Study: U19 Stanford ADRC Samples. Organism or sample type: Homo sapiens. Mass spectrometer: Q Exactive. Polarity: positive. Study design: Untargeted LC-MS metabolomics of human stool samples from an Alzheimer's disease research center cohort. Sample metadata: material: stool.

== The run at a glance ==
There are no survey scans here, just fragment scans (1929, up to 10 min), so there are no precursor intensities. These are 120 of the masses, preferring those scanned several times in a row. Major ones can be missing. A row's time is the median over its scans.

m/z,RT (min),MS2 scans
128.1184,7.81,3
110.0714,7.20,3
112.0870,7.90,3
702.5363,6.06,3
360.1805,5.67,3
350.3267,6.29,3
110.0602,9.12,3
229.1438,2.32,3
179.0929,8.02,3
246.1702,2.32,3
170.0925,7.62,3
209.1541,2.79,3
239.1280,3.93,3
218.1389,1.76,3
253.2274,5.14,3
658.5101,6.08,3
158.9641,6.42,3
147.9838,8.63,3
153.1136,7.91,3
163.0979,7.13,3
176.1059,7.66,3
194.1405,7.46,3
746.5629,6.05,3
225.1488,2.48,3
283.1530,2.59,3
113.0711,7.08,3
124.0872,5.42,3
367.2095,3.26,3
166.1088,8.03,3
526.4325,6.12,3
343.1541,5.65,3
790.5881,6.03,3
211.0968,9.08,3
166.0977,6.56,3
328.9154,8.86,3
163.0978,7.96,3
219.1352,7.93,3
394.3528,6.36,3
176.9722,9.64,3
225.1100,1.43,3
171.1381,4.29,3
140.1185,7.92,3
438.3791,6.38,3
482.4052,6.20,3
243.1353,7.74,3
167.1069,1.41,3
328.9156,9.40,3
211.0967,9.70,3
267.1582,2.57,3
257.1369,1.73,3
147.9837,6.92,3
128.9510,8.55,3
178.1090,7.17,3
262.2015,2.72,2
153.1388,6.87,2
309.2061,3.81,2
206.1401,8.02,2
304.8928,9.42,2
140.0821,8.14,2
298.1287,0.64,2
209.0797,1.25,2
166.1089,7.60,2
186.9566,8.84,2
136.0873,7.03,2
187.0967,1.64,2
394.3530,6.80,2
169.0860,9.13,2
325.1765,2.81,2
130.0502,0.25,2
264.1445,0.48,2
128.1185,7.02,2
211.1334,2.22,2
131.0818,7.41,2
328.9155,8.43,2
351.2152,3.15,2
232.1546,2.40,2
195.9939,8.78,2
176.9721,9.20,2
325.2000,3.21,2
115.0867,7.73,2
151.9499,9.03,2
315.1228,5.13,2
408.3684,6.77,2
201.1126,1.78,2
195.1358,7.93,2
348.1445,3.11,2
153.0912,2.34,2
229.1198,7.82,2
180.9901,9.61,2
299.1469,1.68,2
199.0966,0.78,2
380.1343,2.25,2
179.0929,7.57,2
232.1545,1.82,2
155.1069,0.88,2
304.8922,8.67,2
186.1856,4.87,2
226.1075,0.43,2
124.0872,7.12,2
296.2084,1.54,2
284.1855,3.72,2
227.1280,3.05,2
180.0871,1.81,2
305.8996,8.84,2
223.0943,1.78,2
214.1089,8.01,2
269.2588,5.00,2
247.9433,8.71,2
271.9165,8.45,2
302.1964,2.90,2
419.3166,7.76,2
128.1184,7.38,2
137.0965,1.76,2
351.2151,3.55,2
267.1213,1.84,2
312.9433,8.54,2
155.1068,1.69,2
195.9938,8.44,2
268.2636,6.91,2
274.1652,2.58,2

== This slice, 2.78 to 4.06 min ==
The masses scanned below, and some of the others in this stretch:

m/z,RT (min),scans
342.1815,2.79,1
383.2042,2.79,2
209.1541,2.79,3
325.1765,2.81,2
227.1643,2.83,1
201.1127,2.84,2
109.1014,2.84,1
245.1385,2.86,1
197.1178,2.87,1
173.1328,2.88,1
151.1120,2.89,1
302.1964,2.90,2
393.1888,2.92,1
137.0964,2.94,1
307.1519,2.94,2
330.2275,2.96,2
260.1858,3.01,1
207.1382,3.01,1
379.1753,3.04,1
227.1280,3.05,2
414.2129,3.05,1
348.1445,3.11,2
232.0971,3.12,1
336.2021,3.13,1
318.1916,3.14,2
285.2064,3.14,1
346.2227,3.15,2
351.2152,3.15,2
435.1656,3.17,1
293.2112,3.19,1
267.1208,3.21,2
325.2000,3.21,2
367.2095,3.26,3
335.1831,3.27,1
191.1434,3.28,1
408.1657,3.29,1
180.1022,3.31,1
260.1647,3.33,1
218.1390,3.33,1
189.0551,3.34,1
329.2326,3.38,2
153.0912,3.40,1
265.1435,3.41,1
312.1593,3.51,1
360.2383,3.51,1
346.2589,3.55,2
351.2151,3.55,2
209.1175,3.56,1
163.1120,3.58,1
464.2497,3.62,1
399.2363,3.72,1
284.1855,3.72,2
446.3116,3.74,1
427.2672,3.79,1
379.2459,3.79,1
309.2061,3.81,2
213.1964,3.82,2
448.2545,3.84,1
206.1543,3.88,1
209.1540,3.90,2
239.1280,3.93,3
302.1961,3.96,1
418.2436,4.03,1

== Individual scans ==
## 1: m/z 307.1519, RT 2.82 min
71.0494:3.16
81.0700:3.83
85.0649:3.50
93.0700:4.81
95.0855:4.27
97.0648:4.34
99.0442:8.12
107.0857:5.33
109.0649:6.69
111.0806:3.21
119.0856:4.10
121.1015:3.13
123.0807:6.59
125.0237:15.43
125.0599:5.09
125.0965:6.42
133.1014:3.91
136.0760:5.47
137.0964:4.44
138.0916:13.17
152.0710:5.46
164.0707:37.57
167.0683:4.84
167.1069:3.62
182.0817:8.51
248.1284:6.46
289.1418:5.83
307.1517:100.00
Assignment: Ion C15H24NaO5+, likely [M+Na]+ of C15H24O5; structure open. This scan alone may not settle the call.
Assigned peaks:
m/z 71.0494 C4H7O+
m/z 81.0700 C6H9+
m/z 85.0649 C5H9O+
m/z 93.0700 C7H9+
m/z 95.0855 C7H11+
m/z 97.0648 C6H9O+
m/z 99.0442 C5H7O2+
m/z 107.0857 C8H11+
m/z 109.0649 C7H9O+ loss of C8H15NaO4
m/z 111.0806 C7H11O+ loss of C8H13NaO4
m/z 119.0856 C9H11+ loss of C6H13NaO5
m/z 121.1015 C9H13+ loss of C6H11NaO5
m/z 123.0807 C8H11O+ loss of C7H13NaO4
m/z 125.0237 C6H5O3+ loss of C9H19NaO2
m/z 125.0599 C7H9O2+ loss of C8H15NaO3
m/z 125.0965 C8H13O+ loss of C7H11NaO4
m/z 133.1014 C10H13+ loss of C5H11NaO5
m/z 137.0964 C9H13O+ loss of C6H11NaO4
m/z 167.0683 C7H12NaO3+ loss of C8H12O2
m/z 167.1069 C10H15O2+ loss of C5H9NaO3
m/z 289.1418 C15H22NaO4+ loss of H2O
m/z 307.1517 C15H24NaO5+ precursor

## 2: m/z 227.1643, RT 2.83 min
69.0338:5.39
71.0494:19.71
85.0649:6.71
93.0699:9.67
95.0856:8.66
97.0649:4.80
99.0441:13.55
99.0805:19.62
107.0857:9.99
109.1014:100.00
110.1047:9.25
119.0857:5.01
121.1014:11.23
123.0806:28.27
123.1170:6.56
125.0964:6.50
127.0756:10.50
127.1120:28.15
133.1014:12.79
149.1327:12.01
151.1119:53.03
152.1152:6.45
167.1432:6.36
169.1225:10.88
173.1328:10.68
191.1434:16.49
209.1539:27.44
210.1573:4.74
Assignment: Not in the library, but it fragments like 7-methylidene-10-oxo-4-propan-2-ylundec-5-enoic acid (C=C(C=CC(CCC(=O)O)C(C)C)CCC(C)=O) offset by -26.0157 = -C2H2. So [M+H]+ of C13H22O3. The formula is firmer than the structure.
Assigned peaks:
m/z 71.0494 C4H7O+ loss of C9H16O2
m/z 85.0649 C5H9O+ loss of C8H14O2
m/z 93.0699 C7H9+ loss of C6H14O3
m/z 95.0856 C7H11+ loss of C6H12O3
m/z 97.0649 C6H9O+ loss of C7H14O2
m/z 99.0441 C5H7O2+ loss of C8H16O
m/z 107.0857 C8H11+ loss of C5H12O3
m/z 109.1014 C8H13+ loss of C5H10O3
m/z 119.0857 C9H11+
m/z 121.1014 C9H13+ loss of C4H10O3
m/z 123.0806 C8H11O+ loss of C5H12O2
m/z 123.1170 C9H15+ loss of C4H8O3
m/z 127.0756 C7H11O2+ loss of C6H12O
m/z 127.1120 C8H15O+ loss of C5H8O2
m/z 133.1014 C10H13+
m/z 149.1327 C11H17+ loss of C2H6O3
m/z 151.1119 C10H15O+ loss of C3H8O2
m/z 167.1432 C11H19O+ loss of C2H4O2
m/z 169.1225 C10H17O2+ loss of C3H6O
m/z 173.1328 C13H17+ loss of 3 H2O
m/z 191.1434 C13H19O+ loss of 2 H2O
m/z 209.1539 C13H21O2+ loss of H2O

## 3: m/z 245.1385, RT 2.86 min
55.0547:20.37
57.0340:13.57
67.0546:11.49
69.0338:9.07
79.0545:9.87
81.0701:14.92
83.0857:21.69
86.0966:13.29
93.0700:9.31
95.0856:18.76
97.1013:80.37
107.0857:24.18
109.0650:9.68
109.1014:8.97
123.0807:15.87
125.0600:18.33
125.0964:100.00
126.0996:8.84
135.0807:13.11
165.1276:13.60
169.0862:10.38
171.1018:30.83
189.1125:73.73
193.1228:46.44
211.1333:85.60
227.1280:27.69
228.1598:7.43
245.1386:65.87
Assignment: Formula C12H20O5 ([M+H]+), rings plus double bonds: 3. No structure assigned.
Assigned peaks:
m/z 55.0547 C4H7+ loss of C8H14O5
m/z 57.0340 C3H5O+ loss of C9H16O4
m/z 67.0546 C5H7+ loss of C7H14O5
m/z 69.0338 C4H5O+ loss of C8H16O4
m/z 79.0545 C6H7+ loss of C6H14O5
m/z 81.0701 C6H9+ loss of C6H12O5
m/z 83.0857 C6H11+ loss of C6H10O5
m/z 93.0700 C7H9+ loss of C5H12O5
m/z 95.0856 C7H11+ loss of C5H10O5
m/z 97.1013 C7H13+ loss of C5H8O5
m/z 107.0857 C8H11+ loss of C4H10O5
m/z 109.0650 C7H9O+ loss of C5H12O4
m/z 109.1014 C8H13+ loss of C4H8O5
m/z 123.0807 C8H11O+ loss of C4H10O4
m/z 125.0600 C7H9O2+ loss of C5H12O3
m/z 125.0964 C8H13O+ loss of C4H8O4
m/z 135.0807 C9H11O+
m/z 165.1276 C11H17O+ loss of CH4O4
m/z 169.0862 C9H13O3+ loss of C3H8O2
m/z 171.1018 C9H15O3+ loss of C3H6O2
m/z 189.1125 C9H17O4+ loss of C3H4O
m/z 227.1280 C12H19O4+ loss of H2O
m/z 245.1386 C12H21O5+ precursor

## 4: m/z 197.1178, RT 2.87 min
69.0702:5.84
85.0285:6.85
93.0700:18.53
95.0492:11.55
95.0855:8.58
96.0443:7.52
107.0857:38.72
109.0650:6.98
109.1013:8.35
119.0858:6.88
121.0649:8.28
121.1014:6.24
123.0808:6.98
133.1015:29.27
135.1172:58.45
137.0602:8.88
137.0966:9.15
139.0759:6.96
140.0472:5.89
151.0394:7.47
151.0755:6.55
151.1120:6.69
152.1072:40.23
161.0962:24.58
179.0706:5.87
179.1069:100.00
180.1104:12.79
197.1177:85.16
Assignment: The ion is C11H17O3+.
Assigned peaks:
m/z 69.0702 C5H9+ loss of C6H8O3
m/z 85.0285 C4H5O2+ loss of C7H12O
m/z 93.0700 C7H9+ loss of C4H8O3
m/z 95.0492 C6H7O+ loss of C5H10O2
m/z 95.0855 C7H11+ loss of C4H6O3
m/z 107.0857 C8H11+ loss of C3H6O3
m/z 109.0650 C7H9O+ loss of C4H8O2
m/z 109.1013 C8H13+ loss of C3H4O3
m/z 119.0858 C9H11+ loss of C2H6O3
m/z 121.0649 C8H9O+ loss of C3H8O2
m/z 121.1014 C9H13+ loss of C2H4O3
m/z 123.0808 C8H11O+ loss of C3H6O2
m/z 133.1015 C10H13+ loss of CH2O2 + H2O
m/z 135.1172 C10H15+ loss of CH2O3
m/z 137.0602 C8H9O2+ loss of C3H8O
m/z 137.0966 C9H13O+ loss of C2H4O2
m/z 139.0759 C8H11O2+ loss of C3H6O
m/z 151.0755 C9H11O2+ loss of C2H6O
m/z 151.1120 C10H15O+ loss of CH2O2
m/z 161.0962 C11H13O+ loss of 2 H2O
m/z 179.1069 C11H15O2+ loss of H2O
m/z 197.1177 C11H17O3+ precursor

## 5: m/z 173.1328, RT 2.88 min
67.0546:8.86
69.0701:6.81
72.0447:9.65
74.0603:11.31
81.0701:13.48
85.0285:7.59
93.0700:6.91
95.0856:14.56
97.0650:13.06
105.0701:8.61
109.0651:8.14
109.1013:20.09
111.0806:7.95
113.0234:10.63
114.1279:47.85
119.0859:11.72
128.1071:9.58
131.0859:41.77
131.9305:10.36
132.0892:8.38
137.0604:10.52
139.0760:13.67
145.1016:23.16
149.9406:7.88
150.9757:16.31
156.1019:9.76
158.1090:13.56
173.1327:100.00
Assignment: Neutral losses: C2H4 to 145.1016, C3H6 to 131.0859, C5H8 to 105.0701, C6H6 to 95.0856. Low-mass fragments fit 145.1016 C11H13+, 131.0859 C10H11+, 119.0859 C9H11+, 105.0701 C8H9+, 95.0856 C7H11+, 93.0700 C7H9+, 81.0701 C6H9+, 69.0701 C5H9+, 67.0546 C5H7+. No formula scored well. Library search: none.

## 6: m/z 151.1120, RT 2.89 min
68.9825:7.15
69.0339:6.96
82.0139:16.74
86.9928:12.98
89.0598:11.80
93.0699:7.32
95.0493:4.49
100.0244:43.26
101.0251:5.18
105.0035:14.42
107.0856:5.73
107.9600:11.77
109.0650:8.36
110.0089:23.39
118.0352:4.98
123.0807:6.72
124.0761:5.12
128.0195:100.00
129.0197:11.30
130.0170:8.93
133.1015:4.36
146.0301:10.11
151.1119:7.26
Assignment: The ion is C10H15O+. Some main peaks are unassigned, so the spectrum may be mixed.

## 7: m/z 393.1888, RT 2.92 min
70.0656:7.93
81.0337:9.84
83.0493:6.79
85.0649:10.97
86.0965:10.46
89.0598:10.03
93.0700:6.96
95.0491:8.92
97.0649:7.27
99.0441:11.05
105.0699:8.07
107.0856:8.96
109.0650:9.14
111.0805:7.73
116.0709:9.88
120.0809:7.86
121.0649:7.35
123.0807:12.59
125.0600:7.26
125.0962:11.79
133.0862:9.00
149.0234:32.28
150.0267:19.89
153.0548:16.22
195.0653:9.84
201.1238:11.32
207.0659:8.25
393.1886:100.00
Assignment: Low-mass fragments fit 153.0548 C8H9O3+, 133.0862 C6H13O3+, 125.0962 C8H13O+, 125.0600 C7H9O2+, 123.0807 C8H11O+, 121.0649 C8H9O+, 120.0809 C8H10N+, 116.0709 C5H10NO2+, 111.0805 C7H11O+, 109.0650 C7H9O+, 107.0856 C8H11+, 105.0699 C8H9+, 99.0441 C5H7O2+, 97.0649 C6H9O+, 95.0491 C6H7O+, 93.0700 C7H9+, 89.0598 C4H9O2+, 86.0965 C5H12N+, 85.0649 C5H9O+, 83.0493 C5H7O+, 81.0337 C5H5O+, 70.0656 C4H8N+. Possible markers: 133.0862 (polyethylene glycol unit), 120.0809 (phenylalanine immonium), 89.0598 (polyethylene glycol unit). No formula scored well. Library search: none.

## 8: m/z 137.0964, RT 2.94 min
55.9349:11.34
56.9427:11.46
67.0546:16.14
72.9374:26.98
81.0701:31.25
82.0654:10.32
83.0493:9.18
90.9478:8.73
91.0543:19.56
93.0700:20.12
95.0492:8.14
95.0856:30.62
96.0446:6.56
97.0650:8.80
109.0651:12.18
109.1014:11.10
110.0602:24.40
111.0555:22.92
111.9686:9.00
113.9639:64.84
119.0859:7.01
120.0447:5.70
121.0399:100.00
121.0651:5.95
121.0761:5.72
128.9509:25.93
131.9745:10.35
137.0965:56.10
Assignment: Best ion formula, uncertain: C9H13O+. Some main peaks are unassigned, so the spectrum may be mixed.

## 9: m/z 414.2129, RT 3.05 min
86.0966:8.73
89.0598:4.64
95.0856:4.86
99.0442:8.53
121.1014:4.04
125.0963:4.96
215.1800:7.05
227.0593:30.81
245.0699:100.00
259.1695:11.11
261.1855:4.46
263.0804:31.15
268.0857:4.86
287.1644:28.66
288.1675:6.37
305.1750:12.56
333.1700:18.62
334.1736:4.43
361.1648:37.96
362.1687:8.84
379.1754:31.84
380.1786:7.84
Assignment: Ion C20H32NO8+, likely [M+NH4]+ of C20H28O8; structure open.

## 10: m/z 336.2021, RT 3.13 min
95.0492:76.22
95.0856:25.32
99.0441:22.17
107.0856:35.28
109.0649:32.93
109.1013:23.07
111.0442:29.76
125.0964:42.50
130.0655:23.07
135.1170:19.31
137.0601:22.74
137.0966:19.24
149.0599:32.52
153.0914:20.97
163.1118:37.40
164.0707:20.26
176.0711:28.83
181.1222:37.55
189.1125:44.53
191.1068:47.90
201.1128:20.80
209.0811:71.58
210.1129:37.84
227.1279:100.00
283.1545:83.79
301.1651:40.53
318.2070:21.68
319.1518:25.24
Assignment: The ion is C15H30NO7+. This scan alone may not settle the call.
Assigned peaks:
m/z 95.0492 C6H7O+
m/z 95.0856 C7H11+
m/z 99.0441 C5H7O2+
m/z 107.0856 C8H11+
m/z 109.0649 C7H9O+
m/z 109.1013 C8H13+
m/z 111.0442 C6H7O2+
m/z 125.0964 C8H13O+
m/z 135.1170 C10H15+
m/z 137.0601 C8H9O2+
m/z 137.0966 C9H13O+
m/z 149.0599 C9H9O2+
m/z 153.0914 C9H13O2+
m/z 163.1118 C11H15O+
m/z 164.0707 C9H10NO2+
m/z 176.0711 C10H10NO2+
m/z 181.1222 C11H17O2+
m/z 189.1125 C9H17O4+ loss of C6H13NO3
m/z 191.1068 C12H15O2+
m/z 201.1128 C10H17O4+ loss of C5H13NO3
m/z 227.1279 C12H19O4+
m/z 283.1545 C15H23O5+ loss of 2 H2O + NH3
m/z 301.1651 C15H25O6+ loss of H2O + NH3

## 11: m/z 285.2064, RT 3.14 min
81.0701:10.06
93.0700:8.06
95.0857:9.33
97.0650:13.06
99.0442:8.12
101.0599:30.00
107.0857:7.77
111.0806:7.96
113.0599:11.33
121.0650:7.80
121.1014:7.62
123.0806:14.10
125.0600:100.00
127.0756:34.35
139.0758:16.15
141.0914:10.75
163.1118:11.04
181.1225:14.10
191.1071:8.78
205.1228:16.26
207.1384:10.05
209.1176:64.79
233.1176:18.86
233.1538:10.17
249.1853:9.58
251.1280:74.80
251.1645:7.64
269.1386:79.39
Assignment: Best ion formula, uncertain: C16H29O4+.
Assigned peaks:
m/z 81.0701 C6H9+
m/z 93.0700 C7H9+ loss of C9H20O4
m/z 95.0857 C7H11+ loss of C9H18O4
m/z 97.0650 C6H9O+ loss of C10H20O3
m/z 99.0442 C5H7O2+ loss of C11H22O2
m/z 101.0599 C5H9O2+ loss of C11H20O2
m/z 107.0857 C8H11+ loss of C8H18O4
m/z 111.0806 C7H11O+ loss of C9H18O3
m/z 113.0599 C6H9O2+ loss of C10H20O2
m/z 121.0650 C8H9O+
m/z 121.1014 C9H13+ loss of C7H16O4
m/z 123.0806 C8H11O+ loss of C8H18O3
m/z 125.0600 C7H9O2+ loss of C9H20O2
m/z 127.0756 C7H11O2+ loss of C9H18O2
m/z 139.0758 C8H11O2+ loss of C8H18O2
m/z 141.0914 C8H13O2+ loss of C8H16O2
m/z 181.1225 C11H17O2+ loss of C5H12O2
m/z 205.1228 C13H17O2+
m/z 207.1384 C13H19O2+
m/z 233.1538 C15H21O2+
m/z 249.1853 C16H25O2+ loss of 2 H2O
m/z 251.1645 C15H23O3+

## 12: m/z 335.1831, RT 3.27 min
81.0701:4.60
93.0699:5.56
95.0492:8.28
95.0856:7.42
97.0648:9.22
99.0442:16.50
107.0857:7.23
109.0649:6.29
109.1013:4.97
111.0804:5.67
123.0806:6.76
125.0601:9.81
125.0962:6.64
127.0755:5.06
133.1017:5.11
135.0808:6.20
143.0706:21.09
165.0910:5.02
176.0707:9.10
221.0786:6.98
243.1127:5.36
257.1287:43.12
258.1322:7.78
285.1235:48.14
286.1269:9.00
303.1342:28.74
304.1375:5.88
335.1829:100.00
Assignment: Best ion formula, uncertain: C17H28NaO5+. This ion alone may not settle the call.

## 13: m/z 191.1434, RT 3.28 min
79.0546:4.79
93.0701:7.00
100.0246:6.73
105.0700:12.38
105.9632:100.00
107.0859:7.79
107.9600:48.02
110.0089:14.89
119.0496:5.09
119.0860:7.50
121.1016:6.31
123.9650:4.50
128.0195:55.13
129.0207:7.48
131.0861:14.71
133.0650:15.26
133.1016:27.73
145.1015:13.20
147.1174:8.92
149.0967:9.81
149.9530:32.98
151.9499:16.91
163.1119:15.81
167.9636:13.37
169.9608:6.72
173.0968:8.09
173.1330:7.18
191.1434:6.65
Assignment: The ion is C13H19O+. Some main peaks are unassigned, so the spectrum may be mixed.

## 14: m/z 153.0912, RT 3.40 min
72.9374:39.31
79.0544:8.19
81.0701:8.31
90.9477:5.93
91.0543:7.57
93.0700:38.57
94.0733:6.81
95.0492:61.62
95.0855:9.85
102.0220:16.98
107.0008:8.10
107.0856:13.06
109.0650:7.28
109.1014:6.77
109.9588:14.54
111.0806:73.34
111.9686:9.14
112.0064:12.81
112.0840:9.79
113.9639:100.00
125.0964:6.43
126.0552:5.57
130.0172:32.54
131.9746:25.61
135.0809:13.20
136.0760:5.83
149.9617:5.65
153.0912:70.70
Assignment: Ion C9H13O2+, likely [M+H]+ of C9H12O2; structure open.

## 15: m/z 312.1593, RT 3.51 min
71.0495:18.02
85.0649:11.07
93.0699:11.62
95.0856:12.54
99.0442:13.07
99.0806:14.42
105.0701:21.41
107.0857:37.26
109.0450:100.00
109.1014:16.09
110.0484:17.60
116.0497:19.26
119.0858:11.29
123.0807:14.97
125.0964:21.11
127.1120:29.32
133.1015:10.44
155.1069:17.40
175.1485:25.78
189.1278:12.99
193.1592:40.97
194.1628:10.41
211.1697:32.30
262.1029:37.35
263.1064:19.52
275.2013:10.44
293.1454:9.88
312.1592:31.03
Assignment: Low-mass fragments fit 133.1015 C10H13+, 127.1120 C8H15O+, 125.0964 C8H13O+, 123.0807 C8H11O+, 119.0858 C9H11+, 116.0497 C8H6N+, 109.1014 C8H13+, 107.0857 C8H11+, 105.0701 C8H9+, 99.0806 C6H11O+, 99.0442 C5H7O2+, 95.0856 C7H11+, 93.0699 C7H9+, 85.0649 C5H9O+, 71.0495 C4H7O+. No formula scored well. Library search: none.

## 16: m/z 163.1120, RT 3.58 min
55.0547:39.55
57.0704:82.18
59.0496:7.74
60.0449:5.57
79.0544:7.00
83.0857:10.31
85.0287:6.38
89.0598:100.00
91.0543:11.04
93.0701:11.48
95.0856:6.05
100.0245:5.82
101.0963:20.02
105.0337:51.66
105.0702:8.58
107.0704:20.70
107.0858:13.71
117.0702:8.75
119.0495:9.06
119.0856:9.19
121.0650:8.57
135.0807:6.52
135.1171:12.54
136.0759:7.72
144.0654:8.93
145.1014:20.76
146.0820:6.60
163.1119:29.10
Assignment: The ion is C11H15O+.
Assigned peaks:
m/z 55.0547 C4H7+ loss of C7H8O
m/z 57.0704 C4H9+ loss of C7H6O
m/z 59.0496 C3H7O+ loss of C8H8
m/z 79.0544 C6H7+ loss of C5H8O
m/z 83.0857 C6H11+ loss of C5H4O
m/z 91.0543 C7H7+ loss of C4H8O
m/z 93.0701 C7H9+ loss of C4H6O
m/z 95.0856 C7H11+ loss of C4H4O
m/z 105.0337 C7H5O+ loss of C4H10
m/z 105.0702 C8H9+ loss of C3H6O
m/z 107.0858 C8H11+ loss of C3H4O
m/z 117.0702 C9H9+ loss of C2H6O
m/z 119.0495 C8H7O+ loss of C3H8
m/z 119.0856 C9H11+ loss of C2H4O
m/z 121.0650 C8H9O+ loss of C3H6
m/z 135.0807 C9H11O+ loss of C2H4
m/z 135.1171 C10H15+ loss of CO
m/z 145.1014 C11H13+ loss of H2O
m/z 163.1119 C11H15O+ precursor

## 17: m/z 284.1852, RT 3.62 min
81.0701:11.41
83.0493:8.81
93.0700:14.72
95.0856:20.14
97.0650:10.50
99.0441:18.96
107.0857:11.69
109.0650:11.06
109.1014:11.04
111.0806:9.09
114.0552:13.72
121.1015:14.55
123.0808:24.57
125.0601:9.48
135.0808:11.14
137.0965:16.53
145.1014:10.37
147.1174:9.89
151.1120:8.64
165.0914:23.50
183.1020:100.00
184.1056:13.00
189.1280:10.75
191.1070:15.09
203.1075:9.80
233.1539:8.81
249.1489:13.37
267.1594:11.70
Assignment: Ion C15H26NO4+, likely [M+NH4]+ of C15H22O4; structure open.
Assigned peaks:
m/z 81.0701 C6H9+
m/z 83.0493 C5H7O+
m/z 93.0700 C7H9+ loss of C8H17NO4
m/z 95.0856 C7H11+ loss of C8H15NO4
m/z 97.0650 C6H9O+ loss of C9H17NO3
m/z 99.0441 C5H7O2+ loss of C10H19NO2
m/z 107.0857 C8H11+ loss of C7H15NO4
m/z 109.0650 C7H9O+ loss of C8H17NO3
m/z 109.1014 C8H13+ loss of C7H13NO4
m/z 111.0806 C7H11O+ loss of C8H15NO3
m/z 121.1015 C9H13+ loss of C6H13NO4
m/z 123.0808 C8H11O+ loss of C7H15NO3
m/z 125.0601 C7H9O2+ loss of C8H17NO2
m/z 135.0808 C9H11O+ loss of C6H15NO3
m/z 137.0965 C9H13O+ loss of C6H13NO3
m/z 145.1014 C11H13+
m/z 147.1174 C11H15+ loss of C4H11NO4
m/z 151.1120 C10H15O+ loss of C5H11NO3
m/z 165.0914 C10H13O2+ loss of C5H13NO2
m/z 183.1020 C10H15O3+ loss of C5H11NO
m/z 189.1280 C13H17O+
m/z 191.1070 C12H15O2+
m/z 203.1075 C13H15O2+
m/z 249.1489 C15H21O3+ loss of H2O + NH3
m/z 267.1594 C15H23O4+ loss of NH3

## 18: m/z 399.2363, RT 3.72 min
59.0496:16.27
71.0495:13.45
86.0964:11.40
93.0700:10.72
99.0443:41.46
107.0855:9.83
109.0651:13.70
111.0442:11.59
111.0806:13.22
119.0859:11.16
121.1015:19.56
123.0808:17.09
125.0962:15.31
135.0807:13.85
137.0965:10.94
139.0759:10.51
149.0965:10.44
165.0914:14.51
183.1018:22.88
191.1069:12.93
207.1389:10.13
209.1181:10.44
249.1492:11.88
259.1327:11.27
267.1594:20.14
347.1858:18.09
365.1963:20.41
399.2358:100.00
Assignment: Low-mass fragments fit 149.0965 C10H13O+, 137.0965 C9H13O+, 135.0807 C9H11O+, 125.0962 C8H13O+, 123.0808 C8H11O+, 121.1015 C9H13+, 119.0859 C9H11+, 111.0806 C7H11O+, 111.0442 C6H7O2+, 109.0651 C7H9O+, 107.0855 C8H11+, 99.0443 C5H7O2+, 93.0700 C7H9+, 86.0964 C5H12N+, 71.0495 C4H7O+, 59.0496 C3H7O+. Possible markers: 86.0964 (leucine or isoleucine immonium). No formula scored well. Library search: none.

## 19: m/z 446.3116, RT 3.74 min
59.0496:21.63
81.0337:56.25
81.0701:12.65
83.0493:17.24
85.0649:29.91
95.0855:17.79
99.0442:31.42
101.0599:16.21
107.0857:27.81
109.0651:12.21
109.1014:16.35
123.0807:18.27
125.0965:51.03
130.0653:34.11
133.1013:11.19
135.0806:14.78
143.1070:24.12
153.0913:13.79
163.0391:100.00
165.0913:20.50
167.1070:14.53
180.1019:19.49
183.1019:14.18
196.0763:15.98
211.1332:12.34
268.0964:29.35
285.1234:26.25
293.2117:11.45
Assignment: Best ion formula, uncertain: C23H44NO7+.
Assigned peaks:
m/z 59.0496 C3H7O+
m/z 81.0337 C5H5O+
m/z 81.0701 C6H9+
m/z 83.0493 C5H7O+
m/z 85.0649 C5H9O+
m/z 95.0855 C7H11+
m/z 99.0442 C5H7O2+
m/z 101.0599 C5H9O2+
m/z 107.0857 C8H11+
m/z 109.0651 C7H9O+
m/z 109.1014 C8H13+
m/z 123.0807 C8H11O+
m/z 125.0965 C8H13O+
m/z 130.0653 C9H8N+
m/z 133.1013 C10H13+
m/z 135.0806 C9H11O+
m/z 143.1070 C8H15O2+
m/z 153.0913 C9H13O2+
m/z 163.0391 C9H7O3+
m/z 165.0913 C10H13O2+
m/z 167.1070 C10H15O2+
m/z 180.1019 C10H14NO2+
m/z 183.1019 C10H15O3+
m/z 196.0763 C13H10NO+
m/z 211.1332 C12H19O3+

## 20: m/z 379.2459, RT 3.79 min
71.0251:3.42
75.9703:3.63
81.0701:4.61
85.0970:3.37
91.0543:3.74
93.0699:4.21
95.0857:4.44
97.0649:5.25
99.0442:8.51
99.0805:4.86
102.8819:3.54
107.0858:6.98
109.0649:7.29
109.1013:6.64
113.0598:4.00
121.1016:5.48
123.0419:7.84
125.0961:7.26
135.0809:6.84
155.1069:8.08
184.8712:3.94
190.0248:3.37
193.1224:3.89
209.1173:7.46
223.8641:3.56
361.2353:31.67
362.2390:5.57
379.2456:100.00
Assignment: Best ion formula, uncertain: C20H36NaO5+.
Assigned peaks:
m/z 81.0701 C6H9+
m/z 91.0543 C7H7+
m/z 93.0699 C7H9+
m/z 95.0857 C7H11+
m/z 97.0649 C6H9O+
m/z 99.0442 C5H7O2+
m/z 99.0805 C6H11O+
m/z 107.0858 C8H11+
m/z 109.0649 C7H9O+
m/z 109.1013 C8H13+
m/z 113.0598 C6H9O2+
m/z 121.1016 C9H13+
m/z 123.0419 C5H8NaO2+
m/z 125.0961 C8H13O+
m/z 135.0809 C9H11O+
m/z 155.1069 C9H15O2+
m/z 193.1224 C12H17O2+
m/z 209.1173 C12H17O3+
m/z 361.2353 C20H34NaO4+ loss of H2O
m/z 379.2456 C20H36NaO5+ precursor
Chance of each structure for C20H36O5 [M+Na]+:
PGF1alpha (LMFA03010137), CCCCCC(O)C=CC1C(O)CC(O)C1CCCCCCC(=O)O (0.25)
not listed (0.75)

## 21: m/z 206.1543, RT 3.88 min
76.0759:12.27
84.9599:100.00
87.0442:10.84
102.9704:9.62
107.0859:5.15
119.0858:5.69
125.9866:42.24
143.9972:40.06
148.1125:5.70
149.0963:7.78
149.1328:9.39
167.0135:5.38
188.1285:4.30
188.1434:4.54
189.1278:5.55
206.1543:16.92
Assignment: Best ion formula, uncertain: C13H20NO+. This ion alone may not settle the call. Some main peaks are unassigned, so the spectrum may be mixed.

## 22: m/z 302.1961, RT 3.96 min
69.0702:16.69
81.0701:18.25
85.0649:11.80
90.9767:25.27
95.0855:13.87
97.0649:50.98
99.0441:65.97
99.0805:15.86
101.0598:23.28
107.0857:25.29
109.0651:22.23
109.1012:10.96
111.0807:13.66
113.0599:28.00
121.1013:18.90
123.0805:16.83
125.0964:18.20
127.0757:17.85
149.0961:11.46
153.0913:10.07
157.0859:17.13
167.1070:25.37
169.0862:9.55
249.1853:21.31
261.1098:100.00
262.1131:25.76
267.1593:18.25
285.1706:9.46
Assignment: Ion C15H28NO5+, likely [M+NH4]+ of C15H24O5; structure open.
Assigned peaks:
m/z 69.0702 C5H9+
m/z 81.0701 C6H9+
m/z 85.0649 C5H9O+
m/z 95.0855 C7H11+
m/z 97.0649 C6H9O+
m/z 99.0441 C5H7O2+
m/z 99.0805 C6H11O+
m/z 101.0598 C5H9O2+
m/z 107.0857 C8H11+ loss of C7H17NO5
m/z 109.0651 C7H9O+ loss of C8H19NO4
m/z 109.1012 C8H13+ loss of C7H15NO5
m/z 111.0807 C7H11O+ loss of C8H17NO4
m/z 113.0599 C6H9O2+ loss of C9H19NO3
m/z 121.1013 C9H13+ loss of C6H15NO5
m/z 123.0805 C8H11O+ loss of C7H17NO4
m/z 125.0964 C8H13O+ loss of C7H15NO4
m/z 127.0757 C7H11O2+ loss of C8H17NO3
m/z 149.0961 C10H13O+
m/z 153.0913 C9H13O2+ loss of C6H15NO3
m/z 157.0859 C8H13O3+ loss of C7H15NO2
m/z 167.1070 C10H15O2+ loss of C5H13NO3
m/z 169.0862 C9H13O3+ loss of C6H15NO2
m/z 267.1593 C15H23O4+ loss of H2O + NH3
m/z 285.1706 C15H25O5+ loss of NH3

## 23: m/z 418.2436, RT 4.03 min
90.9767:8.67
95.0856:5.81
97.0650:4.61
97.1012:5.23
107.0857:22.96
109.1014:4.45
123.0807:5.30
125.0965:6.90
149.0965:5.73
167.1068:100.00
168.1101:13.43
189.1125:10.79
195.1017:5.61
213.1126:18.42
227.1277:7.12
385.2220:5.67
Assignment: Ion C20H36NO8+, likely [M+NH4]+ of C20H32O8; structure open.
Assigned peaks:
m/z 95.0856 C7H11+
m/z 97.0650 C6H9O+
m/z 97.1012 C7H13+
m/z 107.0857 C8H11+
m/z 109.1014 C8H13+
m/z 123.0807 C8H11O+
m/z 125.0965 C8H13O+
m/z 149.0965 C10H13O+
m/z 167.1068 C10H15O2+
m/z 189.1125 C9H17O4+
m/z 195.1017 C11H15O3+
m/z 213.1126 C11H17O4+
m/z 227.1277 C12H19O4+ loss of C8H17NO4

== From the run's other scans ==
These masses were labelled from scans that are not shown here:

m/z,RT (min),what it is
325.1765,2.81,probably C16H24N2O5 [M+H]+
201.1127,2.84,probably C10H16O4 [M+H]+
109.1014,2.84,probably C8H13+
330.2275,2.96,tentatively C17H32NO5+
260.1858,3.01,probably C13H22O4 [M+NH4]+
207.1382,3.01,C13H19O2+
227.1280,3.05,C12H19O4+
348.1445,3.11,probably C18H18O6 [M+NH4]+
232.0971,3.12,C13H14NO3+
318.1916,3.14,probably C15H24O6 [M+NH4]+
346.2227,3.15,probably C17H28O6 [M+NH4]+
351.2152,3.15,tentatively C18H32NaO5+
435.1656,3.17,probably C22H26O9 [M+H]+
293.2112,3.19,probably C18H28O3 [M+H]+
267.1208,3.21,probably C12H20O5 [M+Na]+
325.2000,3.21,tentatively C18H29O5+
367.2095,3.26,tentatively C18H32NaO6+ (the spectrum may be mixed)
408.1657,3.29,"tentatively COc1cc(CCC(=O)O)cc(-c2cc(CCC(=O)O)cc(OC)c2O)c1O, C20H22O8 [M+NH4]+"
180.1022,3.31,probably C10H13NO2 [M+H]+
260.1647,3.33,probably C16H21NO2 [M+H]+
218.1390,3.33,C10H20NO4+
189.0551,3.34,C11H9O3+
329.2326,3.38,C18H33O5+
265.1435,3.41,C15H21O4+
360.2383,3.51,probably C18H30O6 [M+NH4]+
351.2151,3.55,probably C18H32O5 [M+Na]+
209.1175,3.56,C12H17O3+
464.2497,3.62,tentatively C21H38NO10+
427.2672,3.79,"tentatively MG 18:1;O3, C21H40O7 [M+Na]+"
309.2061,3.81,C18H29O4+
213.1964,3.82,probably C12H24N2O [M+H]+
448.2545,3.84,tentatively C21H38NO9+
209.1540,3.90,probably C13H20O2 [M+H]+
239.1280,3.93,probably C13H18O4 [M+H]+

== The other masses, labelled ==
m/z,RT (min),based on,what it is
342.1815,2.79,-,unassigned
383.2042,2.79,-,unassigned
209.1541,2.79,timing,probably [M+H-H2O]+ of the molecule that gives 227.1643 (C13H22O3)
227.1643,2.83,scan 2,probably C13H22O3 [M+H]+
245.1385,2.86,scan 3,probably C12H20O5 [M+H]+
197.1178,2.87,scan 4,C11H17O3+
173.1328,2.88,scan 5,unassigned
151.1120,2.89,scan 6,probably C10H15O+ (the spectrum may be mixed)
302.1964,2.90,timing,probably [M+NH4]+ of the molecule that gives 307.1519 (C15H24O5)
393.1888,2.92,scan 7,unassigned
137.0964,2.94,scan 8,tentatively C9H13O+ (the spectrum may be mixed)
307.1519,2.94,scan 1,probably C15H24O5 [M+Na]+
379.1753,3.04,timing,probably [M+H-H2O]+ of the molecule that gives 414.2129 (C20H28O8)
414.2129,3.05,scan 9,probably C20H28O8 [M+NH4]+
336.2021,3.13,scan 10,probably C15H30NO7+
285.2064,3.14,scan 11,tentatively C16H29O4+
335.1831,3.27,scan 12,tentatively C17H28NaO5+
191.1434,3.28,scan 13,probably C13H19O+ (the spectrum may be mixed)
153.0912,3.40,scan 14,probably C9H12O2 [M+H]+
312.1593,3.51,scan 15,unassigned
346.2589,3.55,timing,probably [M+NH4]+ of the molecule that gives 351.2151 (C18H32O5)
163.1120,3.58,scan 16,C11H15O+
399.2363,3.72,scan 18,unassigned
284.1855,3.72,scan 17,probably C15H22O4 [M+NH4]+
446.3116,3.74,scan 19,tentatively C23H44NO7+
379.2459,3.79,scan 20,tentatively C20H36NaO5+
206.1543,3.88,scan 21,tentatively C13H20NO+ (the spectrum may be mixed)
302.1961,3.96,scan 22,probably C15H24O5 [M+NH4]+
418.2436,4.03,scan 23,probably C20H32O8 [M+NH4]+

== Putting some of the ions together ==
- At 2.83 min, 2 masses probably come from one molecule, C13H22O3: 227.1643 [M+H]+ and 209.1541 [M+H-H2O]+.
- At 2.94 min, 2 masses probably come from one molecule, C15H24O5: 307.1519 [M+Na]+ and 302.1964 [M+NH4]+.
- At 3.05 min, 2 masses probably come from one molecule, C20H28O8: 414.2129 [M+NH4]+ and 379.1753 [M+H-H2O]+.
- At 3.55 min, 2 masses probably come from one molecule, C18H32O5: 351.2151 [M+Na]+ and 346.2589 [M+NH4]+.